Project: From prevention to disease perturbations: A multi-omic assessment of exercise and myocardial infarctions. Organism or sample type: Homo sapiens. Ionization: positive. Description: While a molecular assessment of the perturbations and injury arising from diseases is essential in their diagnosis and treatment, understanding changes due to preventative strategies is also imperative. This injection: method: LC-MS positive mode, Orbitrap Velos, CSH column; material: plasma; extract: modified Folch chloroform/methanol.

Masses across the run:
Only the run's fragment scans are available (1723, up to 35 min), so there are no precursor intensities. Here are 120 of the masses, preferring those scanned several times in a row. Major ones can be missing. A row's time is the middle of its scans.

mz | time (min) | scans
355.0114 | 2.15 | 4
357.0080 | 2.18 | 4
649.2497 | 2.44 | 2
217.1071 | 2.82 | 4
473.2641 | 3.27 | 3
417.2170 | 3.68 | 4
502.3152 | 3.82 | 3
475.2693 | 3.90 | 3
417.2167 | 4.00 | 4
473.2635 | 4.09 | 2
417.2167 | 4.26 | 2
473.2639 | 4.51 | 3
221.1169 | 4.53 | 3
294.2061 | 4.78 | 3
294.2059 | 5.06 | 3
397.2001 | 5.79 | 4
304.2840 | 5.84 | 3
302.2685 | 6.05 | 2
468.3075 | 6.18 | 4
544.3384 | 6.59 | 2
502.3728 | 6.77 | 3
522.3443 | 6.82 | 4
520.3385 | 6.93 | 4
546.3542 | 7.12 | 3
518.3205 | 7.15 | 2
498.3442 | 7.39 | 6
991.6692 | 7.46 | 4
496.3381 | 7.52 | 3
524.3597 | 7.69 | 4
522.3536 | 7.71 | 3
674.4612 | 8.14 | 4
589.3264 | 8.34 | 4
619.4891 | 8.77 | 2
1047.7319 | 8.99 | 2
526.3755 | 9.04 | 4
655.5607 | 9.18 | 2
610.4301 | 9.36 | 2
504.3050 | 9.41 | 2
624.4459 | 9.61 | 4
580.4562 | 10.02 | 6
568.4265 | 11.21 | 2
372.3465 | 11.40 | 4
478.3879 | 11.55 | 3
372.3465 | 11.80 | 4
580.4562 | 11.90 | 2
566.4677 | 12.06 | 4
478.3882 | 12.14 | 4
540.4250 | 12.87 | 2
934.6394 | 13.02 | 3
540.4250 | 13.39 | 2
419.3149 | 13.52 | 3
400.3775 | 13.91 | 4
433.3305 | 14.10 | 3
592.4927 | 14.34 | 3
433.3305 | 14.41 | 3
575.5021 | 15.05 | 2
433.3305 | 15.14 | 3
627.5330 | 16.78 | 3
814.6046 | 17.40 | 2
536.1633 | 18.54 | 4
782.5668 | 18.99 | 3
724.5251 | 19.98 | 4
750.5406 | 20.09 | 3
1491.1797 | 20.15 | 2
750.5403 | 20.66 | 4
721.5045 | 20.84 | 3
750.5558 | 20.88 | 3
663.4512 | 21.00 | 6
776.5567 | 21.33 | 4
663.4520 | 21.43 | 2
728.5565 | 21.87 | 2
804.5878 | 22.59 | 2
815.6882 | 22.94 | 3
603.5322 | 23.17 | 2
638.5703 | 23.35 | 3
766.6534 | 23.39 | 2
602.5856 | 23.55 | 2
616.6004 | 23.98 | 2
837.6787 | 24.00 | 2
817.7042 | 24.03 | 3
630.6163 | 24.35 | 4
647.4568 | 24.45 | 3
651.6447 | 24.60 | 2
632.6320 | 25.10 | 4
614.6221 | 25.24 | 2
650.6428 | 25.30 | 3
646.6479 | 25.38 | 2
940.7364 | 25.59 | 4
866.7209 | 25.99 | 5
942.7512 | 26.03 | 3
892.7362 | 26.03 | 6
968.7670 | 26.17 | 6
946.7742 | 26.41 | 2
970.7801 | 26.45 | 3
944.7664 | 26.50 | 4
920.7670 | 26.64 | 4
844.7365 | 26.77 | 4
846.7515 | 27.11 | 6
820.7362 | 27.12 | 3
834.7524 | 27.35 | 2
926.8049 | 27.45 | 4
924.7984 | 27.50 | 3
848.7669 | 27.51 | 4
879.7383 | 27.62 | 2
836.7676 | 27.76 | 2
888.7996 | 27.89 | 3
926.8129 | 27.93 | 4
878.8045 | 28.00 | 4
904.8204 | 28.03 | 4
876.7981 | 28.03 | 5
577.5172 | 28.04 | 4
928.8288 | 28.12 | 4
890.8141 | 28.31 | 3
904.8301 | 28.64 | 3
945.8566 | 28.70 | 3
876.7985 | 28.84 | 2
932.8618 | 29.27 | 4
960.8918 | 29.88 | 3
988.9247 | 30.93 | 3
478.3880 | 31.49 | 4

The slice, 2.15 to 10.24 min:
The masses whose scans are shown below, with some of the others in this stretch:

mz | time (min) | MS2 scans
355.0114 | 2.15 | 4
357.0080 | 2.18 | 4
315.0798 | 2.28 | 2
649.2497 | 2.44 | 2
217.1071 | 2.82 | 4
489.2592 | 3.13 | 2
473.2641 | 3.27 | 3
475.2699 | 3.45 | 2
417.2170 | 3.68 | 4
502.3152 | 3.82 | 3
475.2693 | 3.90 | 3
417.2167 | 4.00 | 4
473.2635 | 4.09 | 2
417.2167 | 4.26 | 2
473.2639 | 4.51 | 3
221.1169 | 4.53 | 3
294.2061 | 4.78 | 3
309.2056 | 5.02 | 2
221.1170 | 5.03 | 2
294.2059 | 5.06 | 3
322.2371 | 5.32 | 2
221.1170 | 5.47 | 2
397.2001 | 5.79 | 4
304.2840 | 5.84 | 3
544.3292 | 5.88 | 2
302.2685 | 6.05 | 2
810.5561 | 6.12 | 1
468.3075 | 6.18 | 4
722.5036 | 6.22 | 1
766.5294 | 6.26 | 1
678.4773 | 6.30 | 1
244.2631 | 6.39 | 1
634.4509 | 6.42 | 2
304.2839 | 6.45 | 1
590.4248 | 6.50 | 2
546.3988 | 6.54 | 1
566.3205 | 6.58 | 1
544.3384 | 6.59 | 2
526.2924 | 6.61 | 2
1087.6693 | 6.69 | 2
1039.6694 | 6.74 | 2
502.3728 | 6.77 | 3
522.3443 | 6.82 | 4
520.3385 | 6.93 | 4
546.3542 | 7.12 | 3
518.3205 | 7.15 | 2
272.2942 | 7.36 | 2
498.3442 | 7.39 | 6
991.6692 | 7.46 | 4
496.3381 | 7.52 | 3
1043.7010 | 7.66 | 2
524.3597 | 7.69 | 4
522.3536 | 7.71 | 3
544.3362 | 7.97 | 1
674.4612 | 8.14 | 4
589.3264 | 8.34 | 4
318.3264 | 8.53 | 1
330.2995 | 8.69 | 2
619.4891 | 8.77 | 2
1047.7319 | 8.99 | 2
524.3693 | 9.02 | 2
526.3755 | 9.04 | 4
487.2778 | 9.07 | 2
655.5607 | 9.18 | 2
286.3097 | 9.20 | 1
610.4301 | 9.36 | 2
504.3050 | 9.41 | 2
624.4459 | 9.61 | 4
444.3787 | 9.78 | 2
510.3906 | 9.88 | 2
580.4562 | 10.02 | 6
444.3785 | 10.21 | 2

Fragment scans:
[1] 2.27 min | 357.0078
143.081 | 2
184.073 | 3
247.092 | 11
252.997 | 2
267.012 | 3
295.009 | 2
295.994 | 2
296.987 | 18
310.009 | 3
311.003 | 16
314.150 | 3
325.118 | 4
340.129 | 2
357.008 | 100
Mass differences fit CH2O2 to 311.003, C2H4O2 to 296.987. By mass alone: 143.081 C6H11N2O2+. No confident formula. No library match.

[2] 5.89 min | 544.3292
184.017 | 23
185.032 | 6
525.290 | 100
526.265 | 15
Composition C28H49NO7P+; not identified further. What was isolated is the M+2 isotope of that ion.

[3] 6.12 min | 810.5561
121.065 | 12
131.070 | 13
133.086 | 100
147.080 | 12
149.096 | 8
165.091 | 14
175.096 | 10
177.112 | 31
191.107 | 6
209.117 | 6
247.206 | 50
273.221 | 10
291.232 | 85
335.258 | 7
[M+NH4]+ of C41H76O14; a weak lead is CCCCCCCCCc1ccc(OCCOCCOCCOCCOCCOCCOCCOCCOCCOCCOCCOCCOCCO)cc1 or something close to it. Estimated probability 0.53. Likely class: Phenol ethers.
Peak assignments:
- m/z 121.065 C8H9O+
- m/z 131.070 C6H11O3+
- m/z 133.086 C6H13O3+
- m/z 147.080 C10H11O+
- m/z 149.096 C10H13O+
- m/z 165.091 C10H13O2+
- m/z 175.096 C8H15O4+
- m/z 177.112 C8H17O4+
- m/z 191.107 C12H15O2+
- m/z 209.117 C12H17O3+
- m/z 247.206 C17H27O+
- m/z 273.221 C19H29O+
- m/z 291.232 C19H31O2+
- m/z 335.258 C21H35O3+
Structure candidates for C41H76O14 [M+NH4]+, most likely first:
- CCCCCCCCCc1ccc(OCCOCCOCCOCCOCCOCCOCCOCCOCCOCCOCCOCCOCCO)cc1 (38%)
- CCC(C)CCC(CC)c1ccc(OCCOCCOCCOCCOCCOCCOCCOCCOCCOCCOCCOCCOCCO)cc1 (6%)
- CCCCCCC(C)(C)c1ccc(OCCOCCOCCOCCOCCOCCOCCOCCOCCOCCOCCOCCOCCO)cc1 (5%)
- CCCCCC(C)(CC)c1ccc(OCCOCCOCCOCCOCCOCCOCCOCCOCCOCCOCCOCCOCCO)cc1 (4%)
- other (47%)

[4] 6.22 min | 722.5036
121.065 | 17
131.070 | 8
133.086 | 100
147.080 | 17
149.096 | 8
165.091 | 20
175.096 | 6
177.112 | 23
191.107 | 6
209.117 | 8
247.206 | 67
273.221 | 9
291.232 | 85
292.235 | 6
[M+NH4]+ of C37H68O12; a weak lead is CCCCCCCCCc1ccc(OCCOCCOCCOCCOCCOCCOCCOCCOCCOCCOCCO)cc1 or something close to it. Estimated probability 0.53.
Peak assignments:
- m/z 121.065 C8H9O+
- m/z 131.070 C6H11O3+
- m/z 133.086 C6H13O3+
- m/z 147.080 C10H11O+
- m/z 149.096 C10H13O+
- m/z 165.091 C10H13O2+
- m/z 175.096 C8H15O4+
- m/z 177.112 C8H17O4+
- m/z 191.107 C12H15O2+
- m/z 209.117 C12H17O3+
- m/z 247.206 C17H27O+
- m/z 273.221 C19H29O+
- m/z 291.232 C19H31O2+
Structure candidates for C37H68O12 [M+NH4]+, most likely first:
- CCCCCCCCCc1ccc(OCCOCCOCCOCCOCCOCCOCCOCCOCCOCCOCCO)cc1 (39%)
- CCCCCCC(C)(C)c1ccc(OCCOCCOCCOCCOCCOCCOCCOCCOCCOCCOCCO)cc1 (5%)
- CCC(C)CCC(CC)c1ccc(OCCOCCOCCOCCOCCOCCOCCOCCOCCOCCOCCO)cc1 (5%)
- CCCCCC(C)(CC)c1ccc(OCCOCCOCCOCCOCCOCCOCCOCCOCCOCCOCCO)cc1 (4%)
- other (47%)

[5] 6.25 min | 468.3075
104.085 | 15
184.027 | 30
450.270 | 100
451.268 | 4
Composition C22H47NO7P+; not identified further. A better scan would help confirm this.

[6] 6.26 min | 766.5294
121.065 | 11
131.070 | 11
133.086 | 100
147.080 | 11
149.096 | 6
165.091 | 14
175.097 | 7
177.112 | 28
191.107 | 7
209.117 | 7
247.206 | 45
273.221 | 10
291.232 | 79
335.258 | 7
[M+NH4]+ of C39H72O13; a weak lead is CCCCCCCCCc1ccc(OCCOCCOCCOCCOCCOCCOCCOCCOCCOCCOCCOCCO)cc1 or something close to it. Estimated probability 0.53.
Peak assignments:
- m/z 121.065 C8H9O+
- m/z 131.070 C6H11O3+
- m/z 133.086 C6H13O3+
- m/z 147.080 C10H11O+
- m/z 149.096 C10H13O+
- m/z 165.091 C10H13O2+
- m/z 175.097 C8H15O4+
- m/z 177.112 C8H17O4+
- m/z 191.107 C12H15O2+
- m/z 209.117 C12H17O3+
- m/z 247.206 C17H27O+
- m/z 273.221 C19H29O+
- m/z 291.232 C19H31O2+
- m/z 335.258 C21H35O3+
Structure candidates for C39H72O13 [M+NH4]+, most likely first:
- CCCCCCCCCc1ccc(OCCOCCOCCOCCOCCOCCOCCOCCOCCOCCOCCOCCO)cc1 (36%)
- CCC(C)CCC(CC)c1ccc(OCCOCCOCCOCCOCCOCCOCCOCCOCCOCCOCCOCCO)cc1 (4%)
- CCCCCCC(C)(C)c1ccc(OCCOCCOCCOCCOCCOCCOCCOCCOCCOCCOCCOCCO)cc1 (3%)
- other (57%)

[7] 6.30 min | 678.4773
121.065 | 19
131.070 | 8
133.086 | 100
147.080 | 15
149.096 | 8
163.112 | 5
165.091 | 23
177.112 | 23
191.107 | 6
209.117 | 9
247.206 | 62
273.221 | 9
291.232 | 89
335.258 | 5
[M+NH4]+ of C35H64O11; a weak lead is CCCCCCCCCc1ccc(OCCOCCOCCOCCOCCOCCOCCOCCOCCOCCO)cc1 or something close to it. Estimated probability 0.53.
Peak assignments:
- m/z 121.065 C8H9O+
- m/z 131.070 C6H11O3+
- m/z 133.086 C6H13O3+
- m/z 147.080 C10H11O+
- m/z 149.096 C10H13O+
- m/z 163.112 C11H15O+
- m/z 165.091 C10H13O2+
- m/z 177.112 C8H17O4+
- m/z 191.107 C12H15O2+
- m/z 209.117 C12H17O3+
- m/z 247.206 C17H27O+
- m/z 273.221 C19H29O+
- m/z 291.232 C19H31O2+
- m/z 335.258 C21H35O3+
Structure candidates for C35H64O11 [M+NH4]+, most likely first:
- CCCCCCCCCc1ccc(OCCOCCOCCOCCOCCOCCOCCOCCOCCOCCO)cc1 (34%)
- CC(C)CC(C)CC(C)c1ccc(OCCOCCOCCOCCOCCOCCOCCOCCOCCOCCO)cc1 (6%)
- CCC(C)CCC(CC)c1ccc(OCCOCCOCCOCCOCCOCCOCCOCCOCCOCCO)cc1 (6%)
- CCCCCCC(C)(C)c1ccc(OCCOCCOCCOCCOCCOCCOCCOCCOCCOCCO)cc1 (4%)
- CC(C)CCCCCCc1ccc(OCCOCCOCCOCCOCCOCCOCCOCCOCCOCCO)cc1 (3%)
- other (47%)

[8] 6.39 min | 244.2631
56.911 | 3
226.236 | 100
Tentative composition C15H34NO+.

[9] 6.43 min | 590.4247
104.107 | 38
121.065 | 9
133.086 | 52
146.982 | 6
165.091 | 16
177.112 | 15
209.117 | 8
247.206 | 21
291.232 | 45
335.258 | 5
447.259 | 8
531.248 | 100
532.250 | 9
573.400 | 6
Composition C31H60NO9+; not identified further. Estimated probability 0.98. Likely class: Phenol ethers.
Peak assignments:
- m/z 121.065 C8H9O+
- m/z 165.091 C10H13O2+
- m/z 209.117 C12H17O3+
- m/z 247.206 C17H27O+
- m/z 291.232 C19H31O2+
- m/z 447.259 C22H39O9+
- m/z 573.400 C31H57O9+

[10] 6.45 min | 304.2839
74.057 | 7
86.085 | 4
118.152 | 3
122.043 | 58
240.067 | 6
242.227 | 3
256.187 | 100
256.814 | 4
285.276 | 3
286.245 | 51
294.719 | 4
Tentative composition C17H38NO3+. A better scan would help confirm this. Much of the strong signal is not assigned to this ion.

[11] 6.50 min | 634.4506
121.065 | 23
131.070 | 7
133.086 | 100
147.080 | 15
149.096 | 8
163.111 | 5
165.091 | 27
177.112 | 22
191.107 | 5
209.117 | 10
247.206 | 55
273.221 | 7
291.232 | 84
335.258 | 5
Tentatively Nonoxynol-9, CCCCCCCCCc1ccc(OCCOCCOCCOCCOCCOCCOCCOCCOCCO)cc1 (C33H60O10, [M+NH4]+). Estimated probability 0.52.
Peak assignments:
- m/z 121.065 C8H9O+
- m/z 131.070 C6H11O3+
- m/z 133.086 C6H13O3+
- m/z 147.080 C10H11O+
- m/z 149.096 C10H13O+
- m/z 163.111 C11H15O+
- m/z 165.091 C10H13O2+
- m/z 177.112 C8H17O4+
- m/z 191.107 C12H15O2+
- m/z 209.117 C12H17O3+
- m/z 247.206 C17H27O+
- m/z 273.221 C19H29O+
- m/z 291.232 C19H31O2+
- m/z 335.258 C21H35O3+
Structure candidates for C33H60O10 [M+NH4]+, most likely first:
- Nonoxynol-9, CCCCCCCCCc1ccc(OCCOCCOCCOCCOCCOCCOCCOCCOCCO)cc1 (52%)
- CCC(C)CCC(CC)c1ccc(OCCOCCOCCOCCOCCOCCOCCOCCOCCO)cc1 (7%)
- CCC(C)CC(C)(CC)c1ccc(OCCOCCOCCOCCOCCOCCOCCOCCOCCO)cc1 (6%)
- CCCCCCC(C)(C)c1ccc(OCCOCCOCCOCCOCCOCCOCCOCCOCCO)cc1 (5%)
- other (30%)

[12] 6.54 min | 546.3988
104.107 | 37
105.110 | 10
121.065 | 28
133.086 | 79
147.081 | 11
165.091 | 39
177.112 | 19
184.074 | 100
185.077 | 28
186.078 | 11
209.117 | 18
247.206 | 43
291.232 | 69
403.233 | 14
Tentative formulas, best first: C29H56NO8+, score 0.83. Assuming C29H56NO8+: fragments: 403.233 C20H35O8+, 291.232 C19H31O2+, 247.206 C17H27O+, 209.117 C12H17O3+, 165.091 C10H13O2+, 147.081 C10H11O+, 121.065 C8H9O+. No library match.

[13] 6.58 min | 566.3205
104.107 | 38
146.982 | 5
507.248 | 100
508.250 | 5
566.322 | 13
Likely the lipid LPC 20:4 (C28H50NO7P, [M+Na]+). Estimated probability 0.89.
Peak assignments:
- m/z 104.107 C5H14NO+
- m/z 146.982 C2H5NaO4P+
- m/z 507.248 C25H41NaO7P+
- m/z 566.322 C28H50NNaO7P+ precursor

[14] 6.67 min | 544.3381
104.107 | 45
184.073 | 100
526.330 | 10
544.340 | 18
Comes out with scan 13, and the two masses fit one molecule, C28H50NO7P, as [M+Na]+ there and [M+H]+ here. Fragments are those of a lysophosphatidylcholine. Mass fits LPC 20:4, C28H50NO7P, as [M+H]+.
Peak assignments:
- m/z 104.107 C5H14NO+
- m/z 184.073 C5H15NO4P+
- m/z 526.330 C28H49NO6P+
- m/z 544.340 C28H51NO7P+ precursor

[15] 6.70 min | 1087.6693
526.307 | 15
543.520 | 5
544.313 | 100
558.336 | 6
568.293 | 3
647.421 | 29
Composition C56H101N2O14P2+; not identified further. A better scan would help confirm this. Much of the strong signal is not assigned to this ion.

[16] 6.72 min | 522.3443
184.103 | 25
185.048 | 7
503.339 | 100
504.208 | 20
Tentative composition C26H51NO7P+. What was isolated is the M+2 isotope of that ion.

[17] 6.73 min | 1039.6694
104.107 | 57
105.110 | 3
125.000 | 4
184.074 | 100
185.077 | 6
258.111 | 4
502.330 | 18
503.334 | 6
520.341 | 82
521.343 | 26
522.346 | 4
Tentative composition C52H101N2O14P2+. Estimated probability 0.84.
Peak assignments:
- m/z 104.107 C5H14NO+
- m/z 184.074 C5H15NO4P+

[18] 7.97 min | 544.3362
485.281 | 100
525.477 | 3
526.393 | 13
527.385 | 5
Composition C26H52NNaO7P+; not identified further. A better scan would help confirm this. Much of the strong signal is not assigned to this ion.

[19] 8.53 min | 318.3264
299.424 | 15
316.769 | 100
Tentative composition C19H42NO2+. What was isolated is the M+2 isotope of that ion.

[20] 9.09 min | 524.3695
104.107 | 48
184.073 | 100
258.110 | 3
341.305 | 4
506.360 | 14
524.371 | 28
lysophosphatidylcholine; LPC 18:0; C26H54NO7P; [M+H]+.
Peak assignments:
- m/z 104.107 C5H14NO+
- m/z 184.073 C5H15NO4P+
- m/z 506.360 C26H53NO6P+
- m/z 524.371 C26H55NO7P+ precursor

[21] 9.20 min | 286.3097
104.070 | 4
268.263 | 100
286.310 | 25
Tentative composition C18H40NO+.

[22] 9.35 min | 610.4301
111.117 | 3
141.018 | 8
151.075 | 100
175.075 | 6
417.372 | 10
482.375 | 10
C34H60NO8+; most likely C34H56O8 as [M+NH4]+. No structure assigned. Estimated probability 0.99. Likely class: Prenol lipids.
Peak assignments:
- m/z 141.018 C6H5O4+
- m/z 151.075 C9H11O2+
- m/z 175.075 C11H11O2+
- m/z 417.372 C28H49O2+
- m/z 482.375 C32H50O3+•
Structure candidates for C34H56O8 [M+NH4]+, most likely first:
- Cc1c(OC2OC(C(=O)O)C(O)C(O)C2O)cc2c(c1C)OC(C)(CCCC(C)CCCC(C)CCCC(C)C)CC2 (in silico) (18%)
- Cc1cc(OC2OC(C(=O)O)C(O)C(O)C2O)c(C)c2c1OC(C)(CCCC(C)CCCC(C)CCCC(C)C)CC2 (in silico) (3%)
- other (79%)

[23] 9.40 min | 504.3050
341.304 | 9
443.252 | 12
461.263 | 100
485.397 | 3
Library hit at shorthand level: LPE 18:0 | C23H48NO7P | [M+Na]+.
Peak assignments:
- m/z 341.304 C21H41O3+
- m/z 443.252 C21H41NaO6P+
- m/z 461.263 C21H43NaO7P+

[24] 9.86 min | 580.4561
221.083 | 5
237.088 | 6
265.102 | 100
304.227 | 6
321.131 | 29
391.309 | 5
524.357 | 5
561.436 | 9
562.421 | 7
Tentative composition C34H62NO6+. A better scan would help confirm this.

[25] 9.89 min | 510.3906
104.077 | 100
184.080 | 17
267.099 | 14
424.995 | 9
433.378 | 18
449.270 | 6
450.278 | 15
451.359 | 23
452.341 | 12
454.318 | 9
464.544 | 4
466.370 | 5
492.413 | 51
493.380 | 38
Tentative composition C26H57NO6P+. Much of the strong signal is not assigned to this ion.

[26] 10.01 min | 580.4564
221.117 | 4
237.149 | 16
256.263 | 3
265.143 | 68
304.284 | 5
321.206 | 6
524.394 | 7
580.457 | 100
Tentative composition C34H62NO6+. A better scan would help confirm this. Estimated probability 0.69.
Peak assignments:
- m/z 221.117 C13H17O3+
- m/z 237.149 C14H21O3+
- m/z 265.143 C15H21O4+
- m/z 304.284 C17H38NO3+
- m/z 321.206 C19H29O4+
- m/z 524.394 C30H54NO6+
- m/z 580.457 C34H62NO6+ precursor

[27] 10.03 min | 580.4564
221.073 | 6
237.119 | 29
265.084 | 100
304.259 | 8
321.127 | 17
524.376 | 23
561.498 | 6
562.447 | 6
Tentative composition C34H62NO6+. A better scan would help confirm this.

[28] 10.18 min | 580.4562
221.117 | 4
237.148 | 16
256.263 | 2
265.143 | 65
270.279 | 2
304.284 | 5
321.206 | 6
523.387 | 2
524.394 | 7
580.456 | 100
C34H62NO6+ fits the precursor's mass; [M+NH4]+ of C34H58O6. Structure not assigned.
Peak assignments:
- m/z 221.117 C13H17O3+
- m/z 237.148 C14H21O3+
- m/z 265.143 C15H21O4+
- m/z 304.284 C17H38NO3+
- m/z 321.206 C19H29O4+
- m/z 524.394 C30H54NO6+
- m/z 580.456 C34H62NO6+ precursor

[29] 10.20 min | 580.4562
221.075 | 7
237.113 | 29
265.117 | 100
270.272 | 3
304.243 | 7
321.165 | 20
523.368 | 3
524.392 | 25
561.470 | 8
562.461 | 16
Tentative composition C34H62NO6+. Much of the strong signal is not assigned to this ion.

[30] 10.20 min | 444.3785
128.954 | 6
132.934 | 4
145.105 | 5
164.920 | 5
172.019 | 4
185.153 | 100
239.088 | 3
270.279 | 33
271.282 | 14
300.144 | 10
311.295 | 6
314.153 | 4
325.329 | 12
Tentative formulas, best first: C24H50N3O4+, score 0.23. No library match.

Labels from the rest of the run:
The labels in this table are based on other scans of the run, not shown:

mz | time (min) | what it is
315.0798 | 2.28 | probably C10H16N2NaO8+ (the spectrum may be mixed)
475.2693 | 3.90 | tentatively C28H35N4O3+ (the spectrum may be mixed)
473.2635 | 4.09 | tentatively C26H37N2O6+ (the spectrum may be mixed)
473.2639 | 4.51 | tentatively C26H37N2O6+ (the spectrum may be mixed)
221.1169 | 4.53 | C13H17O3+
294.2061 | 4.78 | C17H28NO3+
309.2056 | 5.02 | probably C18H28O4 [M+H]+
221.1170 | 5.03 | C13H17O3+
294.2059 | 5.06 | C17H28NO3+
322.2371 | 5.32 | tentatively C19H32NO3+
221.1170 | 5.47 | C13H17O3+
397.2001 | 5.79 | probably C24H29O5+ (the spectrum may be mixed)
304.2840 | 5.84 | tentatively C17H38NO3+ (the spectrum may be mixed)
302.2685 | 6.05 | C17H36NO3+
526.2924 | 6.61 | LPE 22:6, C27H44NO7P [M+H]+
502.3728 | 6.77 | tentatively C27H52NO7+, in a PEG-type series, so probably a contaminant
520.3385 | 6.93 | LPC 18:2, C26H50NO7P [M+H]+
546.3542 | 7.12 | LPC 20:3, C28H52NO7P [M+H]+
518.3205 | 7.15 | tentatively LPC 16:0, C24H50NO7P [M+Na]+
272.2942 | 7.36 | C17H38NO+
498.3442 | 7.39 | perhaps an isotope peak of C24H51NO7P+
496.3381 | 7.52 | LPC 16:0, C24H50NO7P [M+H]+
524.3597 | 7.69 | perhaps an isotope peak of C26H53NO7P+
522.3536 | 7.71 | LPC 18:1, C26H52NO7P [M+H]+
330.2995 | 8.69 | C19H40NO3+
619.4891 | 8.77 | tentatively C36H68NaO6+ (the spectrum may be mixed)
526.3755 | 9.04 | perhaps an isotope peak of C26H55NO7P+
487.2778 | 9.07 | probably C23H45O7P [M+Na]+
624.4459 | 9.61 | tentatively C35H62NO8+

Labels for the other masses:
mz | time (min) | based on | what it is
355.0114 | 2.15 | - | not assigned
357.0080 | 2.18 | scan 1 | not assigned
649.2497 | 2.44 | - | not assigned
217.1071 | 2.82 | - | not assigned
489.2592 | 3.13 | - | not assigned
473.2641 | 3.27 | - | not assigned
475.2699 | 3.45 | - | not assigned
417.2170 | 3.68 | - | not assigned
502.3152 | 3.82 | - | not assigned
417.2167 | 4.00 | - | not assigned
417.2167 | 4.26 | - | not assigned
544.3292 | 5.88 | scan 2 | perhaps an isotope peak of C28H49NO7P+
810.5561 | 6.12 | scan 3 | tentatively CCCCCCCCCc1ccc(OCCOCCOCCOCCOCCOCCOCCOCCOCCOCCOCCOCCOCCO)cc1 or an isomer, C41H76O14 [M+NH4]+, usually a lab contaminant
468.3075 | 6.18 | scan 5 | probably C22H47NO7P+
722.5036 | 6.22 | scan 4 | tentatively CCCCCCCCCc1ccc(OCCOCCOCCOCCOCCOCCOCCOCCOCCOCCOCCO)cc1 or an isomer, C37H68O12 [M+NH4]+, usually a lab contaminant
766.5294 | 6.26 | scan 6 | tentatively CCCCCCCCCc1ccc(OCCOCCOCCOCCOCCOCCOCCOCCOCCOCCOCCOCCO)cc1 or an isomer, C39H72O13 [M+NH4]+, usually a lab contaminant
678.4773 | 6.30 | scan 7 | tentatively CCCCCCCCCc1ccc(OCCOCCOCCOCCOCCOCCOCCOCCOCCOCCO)cc1 or an isomer, C35H64O11 [M+NH4]+, usually a lab contaminant
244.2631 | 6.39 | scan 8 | tentatively C15H34NO+
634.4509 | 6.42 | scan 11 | tentatively Nonoxynol-9, C33H60O10 [M+NH4]+, usually a lab contaminant
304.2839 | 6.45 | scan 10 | tentatively C17H38NO3+ (the spectrum may be mixed)
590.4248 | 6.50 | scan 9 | C31H60NO9+, in a PEG-type series, so probably a contaminant
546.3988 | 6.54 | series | likely an ethoxylated polymer, one of a series with steps of C2H4O
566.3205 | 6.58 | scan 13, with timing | probably [M+Na]+ of the molecule that gives 544.3384 (LPC 20:4)
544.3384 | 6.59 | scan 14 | LPC 20:4, C28H50NO7P [M+H]+
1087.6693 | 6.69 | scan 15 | probably C56H101N2O14P2+ (the spectrum may be mixed)
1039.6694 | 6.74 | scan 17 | tentatively C52H101N2O14P2+
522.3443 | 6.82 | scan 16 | perhaps an isotope peak of C26H51NO7P+
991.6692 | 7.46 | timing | probably [2M+H]+ of the molecule that gives 496.3381 (LPC 16:0)
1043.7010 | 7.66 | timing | probably [2M+H]+ of the molecule that gives 522.3536 (LPC 18:1)
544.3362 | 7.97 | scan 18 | probably C26H52NNaO7P+ (the spectrum may be mixed)
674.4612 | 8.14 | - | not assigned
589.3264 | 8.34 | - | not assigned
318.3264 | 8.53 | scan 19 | perhaps an isotope peak of C19H42NO2+
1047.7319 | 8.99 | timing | probably [2M+H]+ of the molecule that gives 524.3693 (LPC 18:0)
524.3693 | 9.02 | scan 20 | LPC 18:0, C26H54NO7P [M+H]+
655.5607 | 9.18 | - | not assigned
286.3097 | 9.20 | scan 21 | tentatively C18H40NO+
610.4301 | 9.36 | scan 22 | probably C34H56O8 [M+NH4]+
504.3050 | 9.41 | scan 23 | putatively LPE 18:0, C23H48NO7P [M+Na]+
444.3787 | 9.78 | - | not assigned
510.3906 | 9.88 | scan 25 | tentatively C26H57NO6P+ (the spectrum may be mixed)
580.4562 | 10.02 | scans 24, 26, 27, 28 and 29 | probably C34H58O6 [M+NH4]+
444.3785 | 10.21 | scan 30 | not assigned

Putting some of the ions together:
- At 6.59 min, 2 masses probably come from one molecule, LPC 20:4 (C28H50NO7P): 544.3384 [M+H]+ and 566.3205 [M+Na]+.
- At 7.52 min, 2 masses probably come from one molecule, LPC 16:0 (C24H50NO7P): 496.3381 [M+H]+ and 991.6692 [2M+H]+.
- At 7.71 min, 2 masses probably come from one molecule, LPC 18:1 (C26H52NO7P): 522.3536 [M+H]+ and 1043.7010 [2M+H]+.
- At 9.02 min, 2 masses probably come from one molecule, LPC 18:0 (C26H54NO7P): 524.3693 [M+H]+ and 1047.7319 [2M+H]+.